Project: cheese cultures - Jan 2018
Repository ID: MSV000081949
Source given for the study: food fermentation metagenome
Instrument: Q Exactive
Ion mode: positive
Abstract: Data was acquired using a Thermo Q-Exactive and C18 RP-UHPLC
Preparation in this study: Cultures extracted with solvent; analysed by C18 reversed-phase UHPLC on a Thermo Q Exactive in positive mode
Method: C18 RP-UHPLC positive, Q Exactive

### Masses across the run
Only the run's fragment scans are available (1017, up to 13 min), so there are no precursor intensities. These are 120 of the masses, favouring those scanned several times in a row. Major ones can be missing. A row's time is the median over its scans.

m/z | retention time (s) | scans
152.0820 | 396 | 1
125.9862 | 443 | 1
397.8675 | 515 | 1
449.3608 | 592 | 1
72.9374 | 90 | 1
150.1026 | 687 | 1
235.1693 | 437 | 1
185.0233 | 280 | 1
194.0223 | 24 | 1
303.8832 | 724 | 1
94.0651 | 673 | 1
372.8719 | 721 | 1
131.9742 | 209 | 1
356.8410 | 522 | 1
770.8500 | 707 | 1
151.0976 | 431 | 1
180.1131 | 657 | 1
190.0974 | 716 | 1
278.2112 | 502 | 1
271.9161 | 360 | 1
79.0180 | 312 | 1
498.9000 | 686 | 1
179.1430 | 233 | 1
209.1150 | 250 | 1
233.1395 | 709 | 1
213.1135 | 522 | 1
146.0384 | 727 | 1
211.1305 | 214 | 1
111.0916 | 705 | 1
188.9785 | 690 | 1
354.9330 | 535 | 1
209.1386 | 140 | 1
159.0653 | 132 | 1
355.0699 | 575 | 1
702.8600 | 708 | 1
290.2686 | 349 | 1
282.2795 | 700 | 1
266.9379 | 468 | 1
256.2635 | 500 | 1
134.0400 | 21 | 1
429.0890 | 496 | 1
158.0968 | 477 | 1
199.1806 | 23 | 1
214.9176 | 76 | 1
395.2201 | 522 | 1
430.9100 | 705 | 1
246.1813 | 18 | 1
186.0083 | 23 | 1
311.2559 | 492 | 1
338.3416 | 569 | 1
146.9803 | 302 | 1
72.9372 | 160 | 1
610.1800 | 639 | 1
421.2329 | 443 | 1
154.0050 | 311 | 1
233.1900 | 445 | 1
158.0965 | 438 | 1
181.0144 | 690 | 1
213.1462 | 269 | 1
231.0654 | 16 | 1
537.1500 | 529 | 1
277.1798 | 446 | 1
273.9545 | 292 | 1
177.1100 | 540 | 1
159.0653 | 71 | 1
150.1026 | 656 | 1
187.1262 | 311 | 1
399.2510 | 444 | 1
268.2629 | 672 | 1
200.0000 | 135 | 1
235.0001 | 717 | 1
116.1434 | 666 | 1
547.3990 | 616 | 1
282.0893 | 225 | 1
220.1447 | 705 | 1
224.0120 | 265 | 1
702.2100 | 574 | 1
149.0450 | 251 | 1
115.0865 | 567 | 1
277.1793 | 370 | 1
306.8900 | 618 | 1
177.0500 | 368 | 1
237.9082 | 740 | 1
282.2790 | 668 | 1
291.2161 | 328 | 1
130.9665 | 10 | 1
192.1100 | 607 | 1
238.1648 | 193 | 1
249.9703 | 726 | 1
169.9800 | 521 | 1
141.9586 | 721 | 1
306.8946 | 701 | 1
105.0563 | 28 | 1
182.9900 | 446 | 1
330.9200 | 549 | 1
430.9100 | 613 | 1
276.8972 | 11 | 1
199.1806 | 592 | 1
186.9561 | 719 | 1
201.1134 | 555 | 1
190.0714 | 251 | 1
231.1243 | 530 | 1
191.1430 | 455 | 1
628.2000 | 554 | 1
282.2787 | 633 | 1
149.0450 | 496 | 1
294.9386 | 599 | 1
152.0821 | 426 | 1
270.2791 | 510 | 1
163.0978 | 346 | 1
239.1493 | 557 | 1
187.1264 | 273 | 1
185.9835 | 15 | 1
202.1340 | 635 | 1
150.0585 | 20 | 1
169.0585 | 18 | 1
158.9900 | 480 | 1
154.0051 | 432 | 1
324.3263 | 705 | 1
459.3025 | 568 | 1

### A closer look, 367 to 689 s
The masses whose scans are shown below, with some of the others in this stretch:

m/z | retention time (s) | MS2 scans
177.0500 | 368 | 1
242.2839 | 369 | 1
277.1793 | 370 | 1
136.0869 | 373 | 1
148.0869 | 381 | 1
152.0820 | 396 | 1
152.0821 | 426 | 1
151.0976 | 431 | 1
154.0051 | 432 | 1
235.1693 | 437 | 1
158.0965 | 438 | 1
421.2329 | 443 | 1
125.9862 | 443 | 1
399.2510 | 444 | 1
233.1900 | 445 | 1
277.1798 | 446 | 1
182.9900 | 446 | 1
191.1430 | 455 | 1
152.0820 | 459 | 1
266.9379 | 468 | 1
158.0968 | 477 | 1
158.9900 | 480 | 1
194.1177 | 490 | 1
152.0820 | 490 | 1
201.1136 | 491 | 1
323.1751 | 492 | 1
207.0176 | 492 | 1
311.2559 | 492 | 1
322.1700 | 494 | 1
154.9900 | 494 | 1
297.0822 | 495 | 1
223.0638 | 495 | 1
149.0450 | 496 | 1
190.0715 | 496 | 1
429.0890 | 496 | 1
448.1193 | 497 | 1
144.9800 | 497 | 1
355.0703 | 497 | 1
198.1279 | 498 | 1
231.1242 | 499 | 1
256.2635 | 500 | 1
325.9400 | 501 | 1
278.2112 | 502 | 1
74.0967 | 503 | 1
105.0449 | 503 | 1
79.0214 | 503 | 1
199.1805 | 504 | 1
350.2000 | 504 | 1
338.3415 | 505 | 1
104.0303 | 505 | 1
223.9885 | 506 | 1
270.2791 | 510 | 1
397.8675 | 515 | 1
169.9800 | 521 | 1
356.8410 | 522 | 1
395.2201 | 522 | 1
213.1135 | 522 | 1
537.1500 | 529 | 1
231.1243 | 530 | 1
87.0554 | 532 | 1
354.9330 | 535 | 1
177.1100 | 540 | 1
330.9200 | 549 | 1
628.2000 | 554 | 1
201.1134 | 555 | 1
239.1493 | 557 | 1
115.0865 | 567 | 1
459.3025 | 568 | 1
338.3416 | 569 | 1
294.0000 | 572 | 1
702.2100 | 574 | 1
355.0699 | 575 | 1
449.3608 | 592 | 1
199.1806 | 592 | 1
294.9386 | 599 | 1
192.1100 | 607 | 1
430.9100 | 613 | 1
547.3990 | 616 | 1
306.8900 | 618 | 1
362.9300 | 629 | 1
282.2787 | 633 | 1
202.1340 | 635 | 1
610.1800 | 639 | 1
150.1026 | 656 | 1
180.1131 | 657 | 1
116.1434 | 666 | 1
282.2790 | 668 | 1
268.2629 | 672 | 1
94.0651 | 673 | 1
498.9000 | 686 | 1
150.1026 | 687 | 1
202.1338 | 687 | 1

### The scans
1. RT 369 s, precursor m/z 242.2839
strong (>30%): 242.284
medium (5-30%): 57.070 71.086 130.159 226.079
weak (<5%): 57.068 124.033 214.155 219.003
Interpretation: The ion is C16H36N+. Class: Organonitrogen compounds.
Peak formulas, by exact mass:
m/z 242.284 C16H36N+ (precursor)
m/z 130.159 C8H20N+ loss of C8H16
m/z 71.086 C5H11+ loss of C11H25N
m/z 57.070 C4H9+ loss of C12H27N

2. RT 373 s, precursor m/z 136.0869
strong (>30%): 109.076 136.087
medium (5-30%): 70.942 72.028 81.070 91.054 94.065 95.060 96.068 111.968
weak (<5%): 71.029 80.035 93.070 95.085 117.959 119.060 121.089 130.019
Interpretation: The ion is C7H10N3+.
Peak formulas, by exact mass:
m/z 136.087 C7H10N3+ (precursor)
m/z 119.060 C7H7N2+ loss of NH3
m/z 109.076 C6H9N2+ loss of HCN
m/z 95.060 C5H7N2+ loss of C2H3N
m/z 94.065 C6H8N+ loss of CH2N2
m/z 81.070 C6H9+ loss of CHN3

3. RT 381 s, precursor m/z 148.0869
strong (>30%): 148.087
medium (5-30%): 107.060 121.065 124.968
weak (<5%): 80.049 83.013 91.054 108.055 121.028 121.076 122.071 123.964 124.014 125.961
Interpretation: The ion is C8H10N3+.
Peak formulas, by exact mass:
m/z 148.087 C8H10N3+ (precursor)
m/z 122.071 C6H8N3+ loss of C2H2
m/z 121.076 C7H9N2+ loss of HCN
m/z 121.065 C6H7N3+•
m/z 108.055 C5H6N3+ loss of C3H4
m/z 107.060 C6H7N2+ loss of C2H3N
m/z 91.054 C7H7+ loss of CH3N3
m/z 80.049 C5H6N+ loss of C3H4N2

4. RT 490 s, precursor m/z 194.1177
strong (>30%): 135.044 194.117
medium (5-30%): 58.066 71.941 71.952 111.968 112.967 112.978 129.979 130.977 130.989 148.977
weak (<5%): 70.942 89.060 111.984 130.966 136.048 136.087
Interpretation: Ion C11H16NO2+, likely [M]+ of C11H16NO2; structure open.

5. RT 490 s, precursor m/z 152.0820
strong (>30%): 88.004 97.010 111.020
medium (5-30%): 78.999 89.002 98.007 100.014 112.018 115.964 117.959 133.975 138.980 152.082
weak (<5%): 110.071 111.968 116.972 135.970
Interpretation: Best ion formula, uncertain: C7H10N3O+. The call may need more than this one scan. Some main peaks are unassigned, so the spectrum may be mixed.

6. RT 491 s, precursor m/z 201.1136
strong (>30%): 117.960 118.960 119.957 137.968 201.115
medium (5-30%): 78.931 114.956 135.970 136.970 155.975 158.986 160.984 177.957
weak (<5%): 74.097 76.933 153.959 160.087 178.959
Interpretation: Likely inorganic or metal-containing ion.

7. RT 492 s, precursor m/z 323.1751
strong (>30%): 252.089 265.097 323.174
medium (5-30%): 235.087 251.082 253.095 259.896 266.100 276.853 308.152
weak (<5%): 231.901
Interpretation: Tentatively 1-(methylamino)-4-(pentylamino)anthracene-9,10-dione, CCCCCNc1ccc(NC)c2c1C(=O)c1ccccc1C2=O or a related isomer (C20H22N2O2, [M+H]+). Class: Anthracenes.
Peak formulas, by exact mass:
m/z 323.174 C20H23N2O2+ (precursor)
m/z 308.152 C19H20N2O2+•
m/z 265.097 C16H13N2O2+ loss of C4H10
m/z 252.089 C15H12N2O2+•
m/z 251.082 C15H11N2O2+ loss of C5H12
m/z 235.087 C15H11N2O+ loss of C5H12O
Structure candidates for C20H22N2O2 [M+H]+, most likely first:
1-(methylamino)-4-(pentylamino)anthracene-9,10-dione, CCCCCNc1ccc(NC)c2c1C(=O)c1ccccc1C2=O 13%
not listed 87%

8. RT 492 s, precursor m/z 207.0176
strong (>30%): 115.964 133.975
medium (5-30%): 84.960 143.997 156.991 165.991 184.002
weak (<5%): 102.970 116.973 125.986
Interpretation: Likely inorganic or metal-containing ion.

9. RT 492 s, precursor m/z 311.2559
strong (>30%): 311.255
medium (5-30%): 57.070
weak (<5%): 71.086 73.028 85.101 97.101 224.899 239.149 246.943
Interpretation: Tentatively 2-(2-tridecoxyethoxy)ethanol, CCCCCCCCCCCCCOCCOCCO or a related isomer (C17H36O3, [M+Na]+). This scan alone may not settle the call.
Peak formulas, by exact mass:
m/z 311.255 C17H36NaO3+ (precursor)
m/z 97.101 C7H13+
m/z 85.101 C6H13+
m/z 73.028 C3H5O2+
m/z 71.086 C5H11+
m/z 57.070 C4H9+

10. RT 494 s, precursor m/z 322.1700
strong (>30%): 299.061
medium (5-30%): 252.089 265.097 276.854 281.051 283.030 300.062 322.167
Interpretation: Likely siloxane background ion.

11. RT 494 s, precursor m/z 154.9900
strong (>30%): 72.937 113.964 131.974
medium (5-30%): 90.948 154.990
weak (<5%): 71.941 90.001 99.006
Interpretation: Likely inorganic or metal-containing ion.

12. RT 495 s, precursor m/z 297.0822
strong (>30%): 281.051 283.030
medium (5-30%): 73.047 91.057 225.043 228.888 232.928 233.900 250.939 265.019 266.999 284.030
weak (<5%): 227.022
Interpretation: Likely metal adduct ion.

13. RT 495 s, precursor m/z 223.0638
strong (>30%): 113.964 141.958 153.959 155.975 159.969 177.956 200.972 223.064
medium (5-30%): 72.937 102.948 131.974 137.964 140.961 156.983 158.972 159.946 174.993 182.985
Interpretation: Likely inorganic or metal-containing ion.

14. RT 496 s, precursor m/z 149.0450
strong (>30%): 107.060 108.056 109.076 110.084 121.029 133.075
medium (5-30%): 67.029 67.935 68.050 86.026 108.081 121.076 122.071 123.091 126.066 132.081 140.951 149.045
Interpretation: Formula: undetermined. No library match.

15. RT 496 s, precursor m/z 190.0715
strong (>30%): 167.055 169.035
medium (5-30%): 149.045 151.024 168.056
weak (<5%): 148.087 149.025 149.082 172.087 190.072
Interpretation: Likely siloxane background ion.

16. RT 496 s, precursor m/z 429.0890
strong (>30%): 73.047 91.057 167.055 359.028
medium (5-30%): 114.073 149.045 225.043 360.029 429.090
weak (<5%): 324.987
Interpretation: Likely siloxane background ion.

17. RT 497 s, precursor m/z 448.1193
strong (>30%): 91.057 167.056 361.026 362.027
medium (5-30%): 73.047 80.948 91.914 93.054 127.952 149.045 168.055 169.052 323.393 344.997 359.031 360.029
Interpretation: Likely metal adduct ion.

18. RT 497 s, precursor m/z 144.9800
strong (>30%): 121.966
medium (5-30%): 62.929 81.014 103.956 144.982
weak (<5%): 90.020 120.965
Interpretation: Likely inorganic or metal-containing ion. This scan alone may not settle the call.

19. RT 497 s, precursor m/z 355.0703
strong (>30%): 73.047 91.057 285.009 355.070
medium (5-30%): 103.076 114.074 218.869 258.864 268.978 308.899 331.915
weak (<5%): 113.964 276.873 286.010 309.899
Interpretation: Likely siloxane background ion. This scan alone may not settle the call.

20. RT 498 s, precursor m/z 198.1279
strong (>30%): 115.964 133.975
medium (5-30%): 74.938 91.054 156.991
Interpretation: The ion is C14H16N+. Some main peaks are unassigned, so the spectrum may be mixed.

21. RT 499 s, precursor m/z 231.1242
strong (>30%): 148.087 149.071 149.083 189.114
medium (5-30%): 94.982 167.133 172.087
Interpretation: Precursor loses C2H2O to 189.114. Candidate ion formulas, none certain: C12H15N4O+ 0.88. If right, neutral C12H14N4O, [M+H]+. Under C12H15N4O+: assigned ions: 189.114 C10H13N4+, 172.087 C10H10N3+, 149.083 C7H9N4+, 149.071 C8H9N2O+, 148.087 C8H10N3+. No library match.

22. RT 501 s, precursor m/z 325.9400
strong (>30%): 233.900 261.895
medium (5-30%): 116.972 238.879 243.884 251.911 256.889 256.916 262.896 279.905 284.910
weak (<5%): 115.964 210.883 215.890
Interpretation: Likely inorganic or metal-containing ion.

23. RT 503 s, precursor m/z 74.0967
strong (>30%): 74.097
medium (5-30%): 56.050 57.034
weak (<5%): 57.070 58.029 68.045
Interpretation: The ion is C4H12N+.

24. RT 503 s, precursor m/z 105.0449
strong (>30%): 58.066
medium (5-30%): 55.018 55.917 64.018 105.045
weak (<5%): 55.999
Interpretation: Formula: undetermined. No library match.

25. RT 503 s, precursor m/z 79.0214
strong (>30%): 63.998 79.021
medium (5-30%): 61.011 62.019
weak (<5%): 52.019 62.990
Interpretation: Best structure, with high confidence: Dimethyl sulfoxide, C[S+](C)[O-] (C2H6OS, [M+H]+).
Peak formulas, by exact mass:
m/z 79.021 C2H7OS+ (precursor)
m/z 61.011 C2H5S+ loss of H2O
Structure candidates for C2H6OS [M+H]+, most likely first:
Dimethyl sulfoxide, C[S+](C)[O-] 90%
not listed 10%

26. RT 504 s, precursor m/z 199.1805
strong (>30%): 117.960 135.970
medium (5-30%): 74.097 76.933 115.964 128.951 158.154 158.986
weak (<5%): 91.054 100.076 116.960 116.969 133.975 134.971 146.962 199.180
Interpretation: Best ion formula, uncertain: C11H23N2O+. Some main peaks are unassigned, so the spectrum may be mixed.

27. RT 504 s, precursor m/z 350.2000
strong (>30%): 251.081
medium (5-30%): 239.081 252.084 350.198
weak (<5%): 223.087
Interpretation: Candidate ion formulas, none certain: C19H29ClN3O+ 0.15; C16H32NO5S+ 0.12. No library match.

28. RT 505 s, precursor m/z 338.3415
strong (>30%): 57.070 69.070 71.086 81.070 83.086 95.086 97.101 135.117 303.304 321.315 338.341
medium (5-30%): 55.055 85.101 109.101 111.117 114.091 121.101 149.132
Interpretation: Ion C22H44NO+, likely [M+H]+ of C22H43NO; structure open. Class: Fatty Acyls.
Peak formulas, by exact mass:
m/z 338.341 C22H44NO+ (precursor)
m/z 321.315 C22H41O+ loss of NH3
m/z 303.304 C22H39+ loss of H2O + NH3
m/z 149.132 C11H17+
m/z 135.117 C10H15+
m/z 121.101 C9H13+
m/z 114.091 C6H12NO+
m/z 111.117 C8H15+
m/z 109.101 C8H13+
m/z 97.101 C7H13+
m/z 95.086 C7H11+
m/z 85.101 C6H13+
m/z 83.086 C6H11+
m/z 81.070 C6H9+
m/z 71.086 C5H11+
m/z 69.070 C5H9+
m/z 57.070 C4H9+
m/z 55.055 C4H7+

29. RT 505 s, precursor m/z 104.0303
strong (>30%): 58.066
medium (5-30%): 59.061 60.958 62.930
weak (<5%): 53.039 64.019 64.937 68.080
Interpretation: Formula: undetermined. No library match.

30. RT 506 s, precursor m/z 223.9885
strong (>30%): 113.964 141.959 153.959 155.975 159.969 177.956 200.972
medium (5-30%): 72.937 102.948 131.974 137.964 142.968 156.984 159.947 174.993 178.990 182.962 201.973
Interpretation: Likely inorganic or metal-containing ion.

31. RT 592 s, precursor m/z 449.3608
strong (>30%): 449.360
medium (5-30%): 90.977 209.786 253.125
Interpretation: The ion is C26H50NaO4+. This ion alone may not settle the call.

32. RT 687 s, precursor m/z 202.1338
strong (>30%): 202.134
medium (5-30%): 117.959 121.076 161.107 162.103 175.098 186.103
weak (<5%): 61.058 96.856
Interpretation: The ion is C12H16N3+. This scan alone may not settle the call.
Peak formulas, by exact mass:
m/z 202.134 C12H16N3+ (precursor)
m/z 186.103 C11H12N3+ loss of CH4
m/z 162.103 C9H12N3+ loss of C3H4
m/z 161.107 C10H13N2+ loss of C2H3N
m/z 121.076 C7H9N2+ loss of C5H7N

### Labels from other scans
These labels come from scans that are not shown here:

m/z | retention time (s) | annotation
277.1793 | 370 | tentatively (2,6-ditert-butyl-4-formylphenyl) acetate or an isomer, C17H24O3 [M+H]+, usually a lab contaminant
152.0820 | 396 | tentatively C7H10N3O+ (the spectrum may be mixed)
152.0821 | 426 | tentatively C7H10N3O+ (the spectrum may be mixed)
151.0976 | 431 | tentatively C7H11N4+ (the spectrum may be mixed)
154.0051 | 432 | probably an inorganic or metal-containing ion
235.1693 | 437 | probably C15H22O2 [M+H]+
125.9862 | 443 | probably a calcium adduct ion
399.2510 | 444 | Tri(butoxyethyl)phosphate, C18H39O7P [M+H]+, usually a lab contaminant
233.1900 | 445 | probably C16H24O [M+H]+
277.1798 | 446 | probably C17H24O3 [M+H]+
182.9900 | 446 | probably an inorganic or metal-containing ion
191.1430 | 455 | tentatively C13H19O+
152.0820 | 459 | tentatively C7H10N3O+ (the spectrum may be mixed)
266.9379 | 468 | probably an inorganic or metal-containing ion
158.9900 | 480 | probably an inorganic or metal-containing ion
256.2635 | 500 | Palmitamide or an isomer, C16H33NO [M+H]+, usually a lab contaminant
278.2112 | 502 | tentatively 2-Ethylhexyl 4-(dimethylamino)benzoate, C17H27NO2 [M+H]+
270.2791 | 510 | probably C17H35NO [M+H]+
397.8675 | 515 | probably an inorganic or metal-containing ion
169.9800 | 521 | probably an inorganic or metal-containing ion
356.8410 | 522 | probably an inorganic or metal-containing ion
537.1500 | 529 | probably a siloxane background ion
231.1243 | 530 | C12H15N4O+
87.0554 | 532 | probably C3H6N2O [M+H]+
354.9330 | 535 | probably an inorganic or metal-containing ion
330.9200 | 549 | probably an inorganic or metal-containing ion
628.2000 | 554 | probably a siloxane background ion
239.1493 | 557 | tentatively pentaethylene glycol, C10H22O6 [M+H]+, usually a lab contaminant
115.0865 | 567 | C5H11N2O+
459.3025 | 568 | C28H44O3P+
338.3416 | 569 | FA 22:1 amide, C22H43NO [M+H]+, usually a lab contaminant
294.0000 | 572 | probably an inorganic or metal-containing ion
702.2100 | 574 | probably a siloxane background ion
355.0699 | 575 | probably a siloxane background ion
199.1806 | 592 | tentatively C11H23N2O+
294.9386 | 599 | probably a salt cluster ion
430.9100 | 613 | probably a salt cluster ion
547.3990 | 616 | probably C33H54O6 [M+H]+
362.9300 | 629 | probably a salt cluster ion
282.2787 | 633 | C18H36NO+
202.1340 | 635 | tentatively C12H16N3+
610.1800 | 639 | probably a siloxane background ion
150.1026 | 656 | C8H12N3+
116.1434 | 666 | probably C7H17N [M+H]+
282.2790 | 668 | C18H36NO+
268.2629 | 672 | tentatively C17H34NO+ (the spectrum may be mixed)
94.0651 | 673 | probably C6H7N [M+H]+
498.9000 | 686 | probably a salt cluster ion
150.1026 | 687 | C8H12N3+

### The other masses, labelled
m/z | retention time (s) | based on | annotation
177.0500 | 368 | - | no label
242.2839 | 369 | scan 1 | C16H36N+
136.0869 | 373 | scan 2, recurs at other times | C7H10N3+ (perhaps background, or a peak's tail)
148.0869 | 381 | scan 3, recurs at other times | C8H10N3+ (perhaps background, or a peak's tail)
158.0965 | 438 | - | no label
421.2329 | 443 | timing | probably [M+Na]+ of the molecule that gives 399.2510 (Tri(butoxyethyl)phosphate), usually a lab contaminant
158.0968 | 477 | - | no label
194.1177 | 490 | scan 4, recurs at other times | probably C11H16NO2 [M]+ (perhaps background, or a peak's tail)
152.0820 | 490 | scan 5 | tentatively C7H10N3O+ (the spectrum may be mixed)
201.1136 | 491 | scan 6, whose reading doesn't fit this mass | no label
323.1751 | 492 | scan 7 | tentatively 1-(methylamino)-4-(pentylamino)anthracene-9,10-dione or an isomer, C20H22N2O2 [M+H]+
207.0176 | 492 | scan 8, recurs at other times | probably an inorganic or metal-containing ion (perhaps background, or a peak's tail)
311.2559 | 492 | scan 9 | tentatively 2-(2-tridecoxyethoxy)ethanol or an isomer, C17H36O3 [M+Na]+, usually a lab contaminant
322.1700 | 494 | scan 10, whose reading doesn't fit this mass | no label
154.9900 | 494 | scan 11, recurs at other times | probably an inorganic or metal-containing ion (perhaps background, or a peak's tail)
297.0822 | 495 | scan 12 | probably a metal adduct ion
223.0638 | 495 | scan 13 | probably an inorganic or metal-containing ion
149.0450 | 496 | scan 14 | no label
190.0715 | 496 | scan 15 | probably a siloxane background ion
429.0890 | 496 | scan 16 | probably a siloxane background ion
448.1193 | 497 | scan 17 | probably a metal adduct ion
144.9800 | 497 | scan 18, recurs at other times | probably an inorganic or metal-containing ion (perhaps background, or a peak's tail)
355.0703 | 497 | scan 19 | probably a siloxane background ion
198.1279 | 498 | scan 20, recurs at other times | probably C14H16N+ (the spectrum may be mixed) (perhaps background, or a peak's tail)
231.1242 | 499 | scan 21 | no label
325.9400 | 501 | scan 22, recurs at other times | probably an inorganic or metal-containing ion (perhaps background, or a peak's tail)
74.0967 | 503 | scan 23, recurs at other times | probably C4H12N+ (perhaps background, or a peak's tail)
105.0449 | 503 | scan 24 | no label
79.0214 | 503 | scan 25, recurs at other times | Dimethyl sulfoxide, C2H6OS [M+H]+, usually a lab contaminant (perhaps background, or a peak's tail)
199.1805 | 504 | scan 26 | tentatively C11H23N2O+ (the spectrum may be mixed)
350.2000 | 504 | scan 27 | no label
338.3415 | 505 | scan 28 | probably C22H43NO [M+H]+
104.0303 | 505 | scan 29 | no label
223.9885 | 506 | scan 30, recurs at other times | probably an inorganic or metal-containing ion (perhaps background, or a peak's tail)
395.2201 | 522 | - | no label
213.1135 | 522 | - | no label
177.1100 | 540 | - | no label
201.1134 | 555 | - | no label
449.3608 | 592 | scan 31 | probably C26H50NaO4+
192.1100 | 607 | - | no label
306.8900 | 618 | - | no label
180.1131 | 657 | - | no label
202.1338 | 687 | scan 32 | probably C12H16N3+

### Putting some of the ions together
- At 444 s, 2 masses probably come from one molecule, Tri(butoxyethyl)phosphate (C18H39O7P), usually a lab contaminant: 399.2510 [M+H]+ and 421.2329 [M+Na]+.